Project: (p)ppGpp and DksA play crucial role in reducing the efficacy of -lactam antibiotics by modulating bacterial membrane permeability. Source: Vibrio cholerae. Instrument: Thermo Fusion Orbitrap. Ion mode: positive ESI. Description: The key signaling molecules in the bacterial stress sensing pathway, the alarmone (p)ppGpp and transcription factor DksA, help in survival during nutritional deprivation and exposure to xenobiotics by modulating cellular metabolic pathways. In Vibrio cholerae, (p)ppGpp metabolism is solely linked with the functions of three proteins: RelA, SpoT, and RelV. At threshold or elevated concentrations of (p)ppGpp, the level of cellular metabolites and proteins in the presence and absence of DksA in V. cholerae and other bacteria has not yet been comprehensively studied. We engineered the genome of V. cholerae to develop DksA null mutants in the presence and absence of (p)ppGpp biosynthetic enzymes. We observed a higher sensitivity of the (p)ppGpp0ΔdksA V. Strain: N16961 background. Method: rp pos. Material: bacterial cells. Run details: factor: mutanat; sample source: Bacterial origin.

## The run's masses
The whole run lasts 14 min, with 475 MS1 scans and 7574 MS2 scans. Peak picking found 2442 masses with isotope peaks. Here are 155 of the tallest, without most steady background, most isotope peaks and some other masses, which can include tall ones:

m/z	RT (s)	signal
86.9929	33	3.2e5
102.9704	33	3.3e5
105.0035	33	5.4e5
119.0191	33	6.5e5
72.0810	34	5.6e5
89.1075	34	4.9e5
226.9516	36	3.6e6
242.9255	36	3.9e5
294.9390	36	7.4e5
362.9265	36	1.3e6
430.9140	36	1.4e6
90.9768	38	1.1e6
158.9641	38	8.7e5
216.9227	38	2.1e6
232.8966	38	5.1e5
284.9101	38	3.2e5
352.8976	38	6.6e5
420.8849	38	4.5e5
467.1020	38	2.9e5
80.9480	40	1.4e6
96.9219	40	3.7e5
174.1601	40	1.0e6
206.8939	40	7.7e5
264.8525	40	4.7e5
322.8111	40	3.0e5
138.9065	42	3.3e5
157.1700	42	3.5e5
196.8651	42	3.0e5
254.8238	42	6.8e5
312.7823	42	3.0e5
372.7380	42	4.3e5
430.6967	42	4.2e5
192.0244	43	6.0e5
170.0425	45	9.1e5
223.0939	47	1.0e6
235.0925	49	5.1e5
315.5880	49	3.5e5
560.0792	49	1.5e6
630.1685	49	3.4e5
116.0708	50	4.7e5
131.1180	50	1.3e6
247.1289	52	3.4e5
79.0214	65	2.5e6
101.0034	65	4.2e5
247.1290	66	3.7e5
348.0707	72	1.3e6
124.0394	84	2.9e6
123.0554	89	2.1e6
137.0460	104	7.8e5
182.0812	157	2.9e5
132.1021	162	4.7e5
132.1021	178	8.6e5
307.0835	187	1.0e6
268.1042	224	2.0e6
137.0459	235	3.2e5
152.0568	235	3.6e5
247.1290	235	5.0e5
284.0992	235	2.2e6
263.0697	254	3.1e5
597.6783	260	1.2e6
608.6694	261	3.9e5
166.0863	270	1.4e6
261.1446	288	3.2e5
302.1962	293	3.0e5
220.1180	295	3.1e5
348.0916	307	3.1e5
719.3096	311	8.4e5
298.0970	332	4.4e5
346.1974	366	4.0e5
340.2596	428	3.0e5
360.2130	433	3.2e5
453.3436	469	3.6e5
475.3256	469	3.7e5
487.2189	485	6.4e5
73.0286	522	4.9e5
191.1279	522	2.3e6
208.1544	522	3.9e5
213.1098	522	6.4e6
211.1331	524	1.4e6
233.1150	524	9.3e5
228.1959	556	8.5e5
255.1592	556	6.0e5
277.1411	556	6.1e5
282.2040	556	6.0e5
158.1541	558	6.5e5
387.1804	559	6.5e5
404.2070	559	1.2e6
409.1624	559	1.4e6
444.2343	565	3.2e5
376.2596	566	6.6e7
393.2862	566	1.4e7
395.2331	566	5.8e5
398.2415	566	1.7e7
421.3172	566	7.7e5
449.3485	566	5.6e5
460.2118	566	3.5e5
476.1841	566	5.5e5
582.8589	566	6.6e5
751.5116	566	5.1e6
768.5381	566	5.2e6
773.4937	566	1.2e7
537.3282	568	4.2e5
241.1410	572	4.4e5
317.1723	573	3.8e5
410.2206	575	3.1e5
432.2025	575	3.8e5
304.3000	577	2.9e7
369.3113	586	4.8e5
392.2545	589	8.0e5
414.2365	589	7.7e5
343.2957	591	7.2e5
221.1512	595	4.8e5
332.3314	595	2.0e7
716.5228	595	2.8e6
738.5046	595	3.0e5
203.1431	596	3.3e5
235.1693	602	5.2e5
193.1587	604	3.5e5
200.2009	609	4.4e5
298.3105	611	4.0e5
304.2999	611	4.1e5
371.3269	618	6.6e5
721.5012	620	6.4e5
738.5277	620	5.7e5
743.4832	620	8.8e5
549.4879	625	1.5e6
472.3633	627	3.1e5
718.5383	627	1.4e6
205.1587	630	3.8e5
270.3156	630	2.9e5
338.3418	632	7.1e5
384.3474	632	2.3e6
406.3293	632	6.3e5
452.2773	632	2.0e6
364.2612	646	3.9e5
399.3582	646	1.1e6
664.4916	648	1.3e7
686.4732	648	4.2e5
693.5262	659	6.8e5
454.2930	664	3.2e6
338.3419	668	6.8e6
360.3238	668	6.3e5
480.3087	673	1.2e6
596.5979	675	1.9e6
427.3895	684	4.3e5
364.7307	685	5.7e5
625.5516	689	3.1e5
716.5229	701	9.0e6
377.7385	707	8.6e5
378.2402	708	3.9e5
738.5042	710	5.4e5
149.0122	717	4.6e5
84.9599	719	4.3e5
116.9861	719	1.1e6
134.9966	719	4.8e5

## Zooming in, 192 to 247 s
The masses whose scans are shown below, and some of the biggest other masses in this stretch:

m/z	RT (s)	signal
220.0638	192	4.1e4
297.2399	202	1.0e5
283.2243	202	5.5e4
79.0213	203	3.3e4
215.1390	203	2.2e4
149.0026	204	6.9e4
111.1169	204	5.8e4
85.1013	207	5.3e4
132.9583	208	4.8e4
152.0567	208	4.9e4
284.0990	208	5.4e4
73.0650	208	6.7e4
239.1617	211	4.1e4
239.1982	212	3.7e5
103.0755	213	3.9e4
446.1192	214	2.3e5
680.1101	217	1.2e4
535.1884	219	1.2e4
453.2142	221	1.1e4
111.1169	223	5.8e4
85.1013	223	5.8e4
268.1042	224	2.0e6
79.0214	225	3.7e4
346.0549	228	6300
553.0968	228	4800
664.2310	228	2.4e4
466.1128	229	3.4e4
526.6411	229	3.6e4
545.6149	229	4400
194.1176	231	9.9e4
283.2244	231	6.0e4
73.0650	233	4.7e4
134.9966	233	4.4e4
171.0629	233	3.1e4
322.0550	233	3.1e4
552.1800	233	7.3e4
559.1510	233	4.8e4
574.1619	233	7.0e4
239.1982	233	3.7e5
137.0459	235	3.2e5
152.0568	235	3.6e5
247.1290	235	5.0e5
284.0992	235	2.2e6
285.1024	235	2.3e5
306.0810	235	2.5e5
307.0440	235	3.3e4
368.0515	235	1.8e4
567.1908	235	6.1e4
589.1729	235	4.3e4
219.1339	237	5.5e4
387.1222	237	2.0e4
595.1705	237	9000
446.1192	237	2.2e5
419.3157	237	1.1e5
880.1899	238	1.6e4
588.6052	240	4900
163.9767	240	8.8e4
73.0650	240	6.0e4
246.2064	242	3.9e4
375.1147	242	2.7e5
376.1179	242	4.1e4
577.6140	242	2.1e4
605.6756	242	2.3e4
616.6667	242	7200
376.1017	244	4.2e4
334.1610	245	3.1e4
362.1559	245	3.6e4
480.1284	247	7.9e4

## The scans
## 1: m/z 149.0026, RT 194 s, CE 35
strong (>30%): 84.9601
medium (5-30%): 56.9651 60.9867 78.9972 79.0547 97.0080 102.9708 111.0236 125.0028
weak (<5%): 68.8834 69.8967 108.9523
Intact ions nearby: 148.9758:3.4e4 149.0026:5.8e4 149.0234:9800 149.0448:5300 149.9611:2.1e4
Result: Likely calcium adduct ion: CaC5H5N2O+. (p = 0.70) The spectrum may be mixed.

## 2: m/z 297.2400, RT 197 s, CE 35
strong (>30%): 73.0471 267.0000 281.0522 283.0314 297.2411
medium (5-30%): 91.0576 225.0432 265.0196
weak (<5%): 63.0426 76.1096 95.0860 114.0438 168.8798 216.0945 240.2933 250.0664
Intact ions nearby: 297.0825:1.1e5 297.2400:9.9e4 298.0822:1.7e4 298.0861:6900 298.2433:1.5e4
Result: The ion is C16H34NaO3+. This ion alone may not settle the call. Some main peaks are unassigned, so the spectrum may be mixed. The spectrum may be mixed.

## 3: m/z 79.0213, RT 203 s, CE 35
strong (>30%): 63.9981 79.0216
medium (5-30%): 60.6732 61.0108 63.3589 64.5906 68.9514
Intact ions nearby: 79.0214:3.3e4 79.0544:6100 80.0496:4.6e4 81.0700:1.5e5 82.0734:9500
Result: Likely Dimethyl sulfoxide, C[S+](C)[O-] or a close isomer (C2H6OS, [M+H]+). (p = 0.84). Class: Sulfoxides.
Annotated peaks: 61.0108: C2H5S+ loss of H2O; 79.0216: C2H7OS+ precursor
Structure candidates for C2H6OS [M+H]+, most likely first: Dimethyl sulfoxide, C[S+](C)[O-] (40%); 2-Mercaptoethanol, OCCS (11%); CC[SH]=O (3%); none of these (46%)

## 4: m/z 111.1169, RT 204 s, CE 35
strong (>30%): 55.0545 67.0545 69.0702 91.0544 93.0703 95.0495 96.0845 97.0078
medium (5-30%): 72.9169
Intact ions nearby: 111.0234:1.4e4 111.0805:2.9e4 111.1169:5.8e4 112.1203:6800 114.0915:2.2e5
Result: The ion is C8H15+.

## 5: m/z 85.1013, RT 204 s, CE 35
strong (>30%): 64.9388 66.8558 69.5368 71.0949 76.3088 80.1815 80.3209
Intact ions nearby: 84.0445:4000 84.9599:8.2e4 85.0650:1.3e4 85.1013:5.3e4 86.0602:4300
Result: Tentative composition C6H13+. A better scan would help confirm this. Some main peaks are unassigned, so the spectrum may be mixed. The spectrum may be mixed.

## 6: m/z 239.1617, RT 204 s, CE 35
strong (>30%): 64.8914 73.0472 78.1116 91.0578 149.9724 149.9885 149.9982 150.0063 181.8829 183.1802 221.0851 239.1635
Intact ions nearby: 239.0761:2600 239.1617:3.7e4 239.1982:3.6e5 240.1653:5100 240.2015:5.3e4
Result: Likely siloxane background ion. (p = 0.95) The spectrum may be mixed.

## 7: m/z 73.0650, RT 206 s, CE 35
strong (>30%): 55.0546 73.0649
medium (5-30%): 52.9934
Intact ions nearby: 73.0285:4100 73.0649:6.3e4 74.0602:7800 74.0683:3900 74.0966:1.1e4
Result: The ion is C4H9O+. A better scan would help confirm this. (p = 0.97).
Annotated peaks: 55.0546: C4H7+ loss of H2O; 73.0649: C4H9O+ precursor
Structure candidates for C4H8O [M+H]+, most likely first: 2-methylpropanal, CC(C)C=O (13%); Butanone, CCC(C)=O (7%); Butanal, CCCC=O (3%); none of these (77%)

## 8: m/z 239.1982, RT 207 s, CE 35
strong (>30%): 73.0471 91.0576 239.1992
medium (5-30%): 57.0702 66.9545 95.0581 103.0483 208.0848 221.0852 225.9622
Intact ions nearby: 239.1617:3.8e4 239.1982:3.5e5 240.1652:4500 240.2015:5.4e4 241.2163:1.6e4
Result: Likely siloxane background ion. A better scan would help confirm this. (p = 0.93)

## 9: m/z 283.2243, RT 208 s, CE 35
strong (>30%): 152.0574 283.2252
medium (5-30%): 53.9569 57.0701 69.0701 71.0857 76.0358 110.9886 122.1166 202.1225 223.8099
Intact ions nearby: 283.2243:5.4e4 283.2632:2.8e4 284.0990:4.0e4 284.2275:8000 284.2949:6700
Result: The ion is C15H32NaO3+. This ion alone may not settle the call.

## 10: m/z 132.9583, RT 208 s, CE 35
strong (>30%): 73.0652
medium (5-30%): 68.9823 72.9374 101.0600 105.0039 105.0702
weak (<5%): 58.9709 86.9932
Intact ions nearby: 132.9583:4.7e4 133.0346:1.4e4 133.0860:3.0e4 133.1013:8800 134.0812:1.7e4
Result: No confident formula. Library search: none. The spectrum may be mixed.

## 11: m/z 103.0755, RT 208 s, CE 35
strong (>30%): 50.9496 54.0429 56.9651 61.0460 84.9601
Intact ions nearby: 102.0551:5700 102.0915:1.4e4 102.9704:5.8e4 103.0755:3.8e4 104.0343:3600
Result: C5H11O2+; most likely C5H10O2 as [M+H]+. No structure assigned. Some main peaks are unassigned, so the spectrum may be mixed. The spectrum may be mixed.

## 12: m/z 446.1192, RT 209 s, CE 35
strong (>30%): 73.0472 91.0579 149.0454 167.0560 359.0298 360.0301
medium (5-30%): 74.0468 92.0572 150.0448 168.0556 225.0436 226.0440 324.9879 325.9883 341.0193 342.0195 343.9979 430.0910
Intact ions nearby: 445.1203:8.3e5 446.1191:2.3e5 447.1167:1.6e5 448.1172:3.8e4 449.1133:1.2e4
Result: Likely siloxane background ion. (p = 0.95)

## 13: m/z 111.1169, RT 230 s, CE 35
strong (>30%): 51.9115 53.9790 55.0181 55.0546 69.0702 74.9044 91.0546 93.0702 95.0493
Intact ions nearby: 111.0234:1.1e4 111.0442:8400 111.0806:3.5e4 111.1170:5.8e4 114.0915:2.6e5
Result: The ion is C8H15+. Some main peaks are unassigned, so the spectrum may be mixed.

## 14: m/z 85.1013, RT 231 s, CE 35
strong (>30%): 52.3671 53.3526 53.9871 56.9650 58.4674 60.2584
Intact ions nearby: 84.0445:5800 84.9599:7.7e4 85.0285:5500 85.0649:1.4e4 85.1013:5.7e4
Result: Tentative composition C6H13+. A better scan would help confirm this. Some main peaks are unassigned, so the spectrum may be mixed. The spectrum may be mixed.

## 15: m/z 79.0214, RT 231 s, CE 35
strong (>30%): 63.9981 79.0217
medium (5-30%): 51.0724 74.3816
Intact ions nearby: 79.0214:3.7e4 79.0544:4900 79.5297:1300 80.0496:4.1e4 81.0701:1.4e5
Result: Likely Dimethyl sulfoxide, C[S+](C)[O-] (C2H6OS, [M+H]+). A better scan would help confirm this. (p = 0.84).
Structure candidates for C2H6OS [M+H]+, most likely first: Dimethyl sulfoxide, C[S+](C)[O-] (84%); none of these (16%)

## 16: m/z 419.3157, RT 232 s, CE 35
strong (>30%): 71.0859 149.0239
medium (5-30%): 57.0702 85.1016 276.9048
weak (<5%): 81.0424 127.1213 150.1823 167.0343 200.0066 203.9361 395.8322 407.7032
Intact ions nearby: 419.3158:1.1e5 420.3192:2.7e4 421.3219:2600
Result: Tentative formulas, best first: C26H43O4+, score 0.88. The first would be C26H42O4 as [M+H]+. If C26H43O4+: assigned product ions: 167.0343 C8H7O4+, 149.0239 C8H5O3+, 85.1016 C6H13+, 71.0859 C5H11+, 57.0702 C4H9+. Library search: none.

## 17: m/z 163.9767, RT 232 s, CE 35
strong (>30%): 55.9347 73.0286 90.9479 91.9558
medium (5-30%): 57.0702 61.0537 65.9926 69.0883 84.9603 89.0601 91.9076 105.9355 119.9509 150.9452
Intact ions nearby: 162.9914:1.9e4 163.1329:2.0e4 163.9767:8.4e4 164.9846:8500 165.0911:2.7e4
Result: Likely inorganic or metal-containing ion. (p = 0.80)

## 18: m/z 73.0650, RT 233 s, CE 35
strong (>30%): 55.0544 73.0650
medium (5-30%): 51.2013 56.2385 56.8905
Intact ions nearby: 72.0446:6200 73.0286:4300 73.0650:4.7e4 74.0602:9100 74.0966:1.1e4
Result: The ion is C4H9O+. (p = 0.99).
Annotated peaks: 55.0544: C4H7+ loss of H2O; 73.0650: C4H9O+ precursor
Structure candidates for C4H8O [M+H]+, most likely first: 2-methylpropanal, CC(C)C=O (14%); Butanone, CCC(C)=O (7%); Butanal, CCCC=O (4%); none of these (75%)

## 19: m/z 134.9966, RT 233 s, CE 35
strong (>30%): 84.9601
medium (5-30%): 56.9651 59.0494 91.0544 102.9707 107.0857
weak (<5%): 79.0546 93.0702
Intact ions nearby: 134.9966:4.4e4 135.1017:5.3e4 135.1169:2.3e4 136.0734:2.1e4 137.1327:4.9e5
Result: Likely inorganic or metal-containing ion. (p = 0.80) The spectrum may be mixed.

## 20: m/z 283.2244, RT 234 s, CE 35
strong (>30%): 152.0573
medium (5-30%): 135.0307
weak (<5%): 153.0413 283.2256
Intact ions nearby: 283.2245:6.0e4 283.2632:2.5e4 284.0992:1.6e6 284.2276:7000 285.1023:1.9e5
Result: The ion is C15H32NaO3+. This ion alone may not settle the call. Some main peaks are unassigned, so the spectrum may be mixed.

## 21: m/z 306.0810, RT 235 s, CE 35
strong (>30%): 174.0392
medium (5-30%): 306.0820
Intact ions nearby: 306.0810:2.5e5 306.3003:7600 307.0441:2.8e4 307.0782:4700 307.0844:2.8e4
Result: C10H13N5NaO5+; most likely C10H13N5O5 as [M+Na]+. No structure assigned. (p = 0.72).
Annotated peaks: 174.0392: C5H5N5NaO+; 306.0820: C10H13N5NaO5+ precursor
Structure candidates for C10H13N5O5 [M+Na]+, most likely first: Guanosine, Nc1nc2c(ncn2C2OC(CO)C(O)C2O)c(=O)[nH]1 (47%); Crotonoside, Nc1nc(O)nc2c1ncn2C1OC(CO)C(O)C1O (3%); none of these (50%)

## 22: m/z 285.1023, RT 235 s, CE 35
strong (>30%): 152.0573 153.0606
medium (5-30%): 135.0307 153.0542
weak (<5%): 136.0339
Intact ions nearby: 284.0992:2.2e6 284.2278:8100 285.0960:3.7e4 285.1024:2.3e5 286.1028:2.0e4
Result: C10H14N5O5+; most likely C10H13N5O5 as [M+H]+. No structure assigned. (p = 0.93) Class: Purine nucleosides. The selected precursor is its M+1 isotope peak.

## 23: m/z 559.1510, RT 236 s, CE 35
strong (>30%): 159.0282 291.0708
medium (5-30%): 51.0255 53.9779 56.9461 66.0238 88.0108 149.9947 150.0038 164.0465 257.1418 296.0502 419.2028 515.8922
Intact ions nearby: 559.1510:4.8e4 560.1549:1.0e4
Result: [2M+Na]+ of C10H12N4O5; best candidate, uncertain: Inosine, O=c1nc[nH]c2c1ncn2C1OC(CO)C(O)C1O. This ion alone may not settle the call. (p = 0.69).
Annotated peaks: 159.0282: C5H4N4NaO+; 164.0465: C7H6N3O2+; 257.1418: C14H17N4O+; 296.0502: C9H11N3NaO7+

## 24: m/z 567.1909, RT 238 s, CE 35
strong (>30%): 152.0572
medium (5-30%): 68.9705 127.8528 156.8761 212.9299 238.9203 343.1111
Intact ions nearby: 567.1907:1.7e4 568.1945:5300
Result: The ion is C20H27N10O10+. A better scan would help confirm this. (p = 0.91).
Annotated peaks: 152.0572: C5H6N5O+; 343.1111: C9H19N4O10+

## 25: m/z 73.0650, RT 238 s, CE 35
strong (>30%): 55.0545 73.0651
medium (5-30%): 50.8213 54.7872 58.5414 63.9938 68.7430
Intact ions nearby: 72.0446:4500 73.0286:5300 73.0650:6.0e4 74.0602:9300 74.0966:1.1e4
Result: The ion is C4H9O+. A better scan would help confirm this.

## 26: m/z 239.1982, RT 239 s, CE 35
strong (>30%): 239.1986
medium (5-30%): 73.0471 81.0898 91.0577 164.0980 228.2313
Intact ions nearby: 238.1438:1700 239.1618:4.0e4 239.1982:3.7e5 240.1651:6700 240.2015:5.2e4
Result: Likely siloxane background ion. A better scan would help confirm this. (p = 0.93)

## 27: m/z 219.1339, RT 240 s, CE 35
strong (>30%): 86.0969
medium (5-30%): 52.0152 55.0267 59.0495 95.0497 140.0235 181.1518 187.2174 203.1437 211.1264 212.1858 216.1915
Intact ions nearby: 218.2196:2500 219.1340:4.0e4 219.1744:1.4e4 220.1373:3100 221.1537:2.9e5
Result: Tentative composition C9H19N2O4+. (p = 0.73).
Annotated peaks: 59.0495: C3H7O+; 86.0969: C5H12N+; 95.0497: C6H7O+

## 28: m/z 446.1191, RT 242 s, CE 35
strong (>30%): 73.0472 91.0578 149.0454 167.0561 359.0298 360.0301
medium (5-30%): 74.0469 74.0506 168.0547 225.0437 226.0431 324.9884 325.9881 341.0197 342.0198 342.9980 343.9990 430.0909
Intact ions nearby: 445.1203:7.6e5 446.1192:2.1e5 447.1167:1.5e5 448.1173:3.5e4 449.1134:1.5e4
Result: Likely siloxane background ion. (p = 0.95)

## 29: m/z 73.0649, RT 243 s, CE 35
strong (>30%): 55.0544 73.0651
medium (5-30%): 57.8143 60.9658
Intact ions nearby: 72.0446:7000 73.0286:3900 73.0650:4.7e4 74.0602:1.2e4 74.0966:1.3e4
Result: Tentative composition C4H9O+. (p = 0.73).
Annotated peaks: 55.0544: C4H7+ loss of H2O; 73.0651: C4H9O+ precursor
Structure candidates for C4H8O [M+H]+, most likely first: 2-methylpropanal, CC(C)C=O (14%); Butanone, CCC(C)=O (7%); none of these (79%)

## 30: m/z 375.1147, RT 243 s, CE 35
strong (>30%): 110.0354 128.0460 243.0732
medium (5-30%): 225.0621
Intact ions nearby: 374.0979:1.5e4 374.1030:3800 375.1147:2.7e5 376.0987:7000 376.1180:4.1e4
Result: Likely Nc1c(C(=O)NC(CC(=O)O)C(=O)O)ncn1C1OC(CO)C(O)C1O (C13H18N4O9, [M+H]+). (p = 0.74). Class: Purine nucleosides.
Annotated peaks: 110.0354: C4H4N3O+; 128.0460: C4H6N3O2+; 243.0732: C8H11N4O5+
Structure candidates for C13H18N4O9 [M+H]+, most likely first: Nc1c(C(=O)NC(CC(=O)O)C(=O)O)ncn1C1OC(CO)C(O)C1O (74%); none of these (26%)

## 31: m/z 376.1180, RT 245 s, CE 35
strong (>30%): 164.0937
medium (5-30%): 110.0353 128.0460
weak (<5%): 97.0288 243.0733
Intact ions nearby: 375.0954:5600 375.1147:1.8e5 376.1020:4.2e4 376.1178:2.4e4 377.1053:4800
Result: The ion is C13H19N4O9+. The selected precursor is its M+1 isotope peak. The spectrum may be mixed.

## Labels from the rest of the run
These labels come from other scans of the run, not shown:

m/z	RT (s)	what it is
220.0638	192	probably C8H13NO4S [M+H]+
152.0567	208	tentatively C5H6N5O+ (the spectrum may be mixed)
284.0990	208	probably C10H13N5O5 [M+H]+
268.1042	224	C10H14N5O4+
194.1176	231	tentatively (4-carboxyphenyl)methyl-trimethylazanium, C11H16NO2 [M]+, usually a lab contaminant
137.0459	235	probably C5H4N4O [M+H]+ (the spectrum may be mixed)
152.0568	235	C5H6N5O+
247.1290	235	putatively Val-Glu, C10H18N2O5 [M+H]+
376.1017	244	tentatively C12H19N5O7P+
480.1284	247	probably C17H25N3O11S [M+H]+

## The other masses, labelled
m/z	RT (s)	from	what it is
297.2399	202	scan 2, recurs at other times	probably C16H34NaO3+ (the spectrum may be mixed) (perhaps background, or a peak's tail)
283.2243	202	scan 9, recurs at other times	probably C15H32NaO3+ (perhaps background, or a peak's tail)
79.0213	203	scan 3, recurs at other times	likely Dimethyl sulfoxide or an isomer, C2H6OS [M+H]+, usually a lab contaminant (perhaps background, or a peak's tail)
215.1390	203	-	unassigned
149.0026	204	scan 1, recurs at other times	probably a calcium adduct ion (perhaps background, or a peak's tail)
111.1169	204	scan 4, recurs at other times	probably C8H15+ (perhaps background, or a peak's tail)
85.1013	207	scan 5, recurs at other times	tentatively C6H13+ (the spectrum may be mixed) (perhaps background, or a peak's tail)
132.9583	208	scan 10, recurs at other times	unassigned (perhaps background, or a peak's tail)
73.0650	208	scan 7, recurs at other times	probably C4H9O+ (perhaps background, or a peak's tail)
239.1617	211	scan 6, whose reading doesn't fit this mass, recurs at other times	unassigned (perhaps background, or a peak's tail)
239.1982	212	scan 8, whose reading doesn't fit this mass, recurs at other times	unassigned (perhaps background, or a peak's tail)
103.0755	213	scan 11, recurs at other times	probably C5H10O2 [M+H]+ (the spectrum may be mixed) (perhaps background, or a peak's tail)
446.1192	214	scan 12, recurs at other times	probably a siloxane background ion (perhaps background, or a peak's tail)
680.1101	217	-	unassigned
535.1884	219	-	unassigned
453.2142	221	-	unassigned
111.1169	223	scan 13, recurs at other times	probably C8H15+ (the spectrum may be mixed) (perhaps background, or a peak's tail)
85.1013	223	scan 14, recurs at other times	tentatively C6H13+ (the spectrum may be mixed) (perhaps background, or a peak's tail)
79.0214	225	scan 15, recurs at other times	likely Dimethyl sulfoxide, C2H6OS [M+H]+, usually a lab contaminant (perhaps background, or a peak's tail)
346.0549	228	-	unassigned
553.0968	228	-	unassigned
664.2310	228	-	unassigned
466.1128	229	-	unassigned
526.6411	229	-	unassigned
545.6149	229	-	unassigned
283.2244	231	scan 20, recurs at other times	probably C15H32NaO3+ (the spectrum may be mixed) (perhaps background, or a peak's tail)
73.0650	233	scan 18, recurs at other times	C4H9O+ (perhaps background, or a peak's tail)
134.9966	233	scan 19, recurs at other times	probably an inorganic or metal-containing ion (perhaps background, or a peak's tail)
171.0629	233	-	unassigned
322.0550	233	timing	probably [M+K]+ of the molecule that gives 306.0810 (C10H13N5O5)
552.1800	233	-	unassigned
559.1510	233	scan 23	tentatively Inosine, C10H12N4O5 [2M+Na]+
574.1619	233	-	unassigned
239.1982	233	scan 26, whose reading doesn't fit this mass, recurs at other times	unassigned (perhaps background, or a peak's tail)
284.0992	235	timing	probably [M+H]+ of the molecule that gives 306.0810 (C10H13N5O5)
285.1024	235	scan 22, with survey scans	probably an isotope peak of 284.0992
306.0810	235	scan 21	probably C10H13N5O5 [M+Na]+
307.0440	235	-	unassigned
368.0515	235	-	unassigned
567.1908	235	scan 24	probably C20H27N10O10+
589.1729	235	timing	probably [2M+Na]+ of the molecule that gives 306.0810 (C10H13N5O5)
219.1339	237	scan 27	tentatively C9H19N2O4+
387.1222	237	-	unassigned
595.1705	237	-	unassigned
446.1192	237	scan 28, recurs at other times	probably a siloxane background ion (perhaps background, or a peak's tail)
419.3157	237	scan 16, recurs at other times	unassigned (perhaps background, or a peak's tail)
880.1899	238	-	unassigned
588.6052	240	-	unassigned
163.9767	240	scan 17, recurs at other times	probably an inorganic or metal-containing ion (perhaps background, or a peak's tail)
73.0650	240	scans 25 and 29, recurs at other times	probably C4H9O+ (perhaps background, or a peak's tail)
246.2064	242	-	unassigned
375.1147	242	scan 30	likely Nc1c(C(=O)NC(CC(=O)O)C(=O)O)ncn1C1OC(CO)C(O)C1O, C13H18N4O9 [M+H]+
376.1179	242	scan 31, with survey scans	probably an isotope peak of 375.1147
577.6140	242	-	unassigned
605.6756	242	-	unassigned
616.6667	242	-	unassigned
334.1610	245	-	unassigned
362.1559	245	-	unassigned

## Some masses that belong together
- At 235 s, 4 masses probably come from one molecule, C10H13N5O5: 306.0810 [M+Na]+, 284.0992 [M+H]+, 322.0550 [M+K]+ and 589.1729 [2M+Na]+.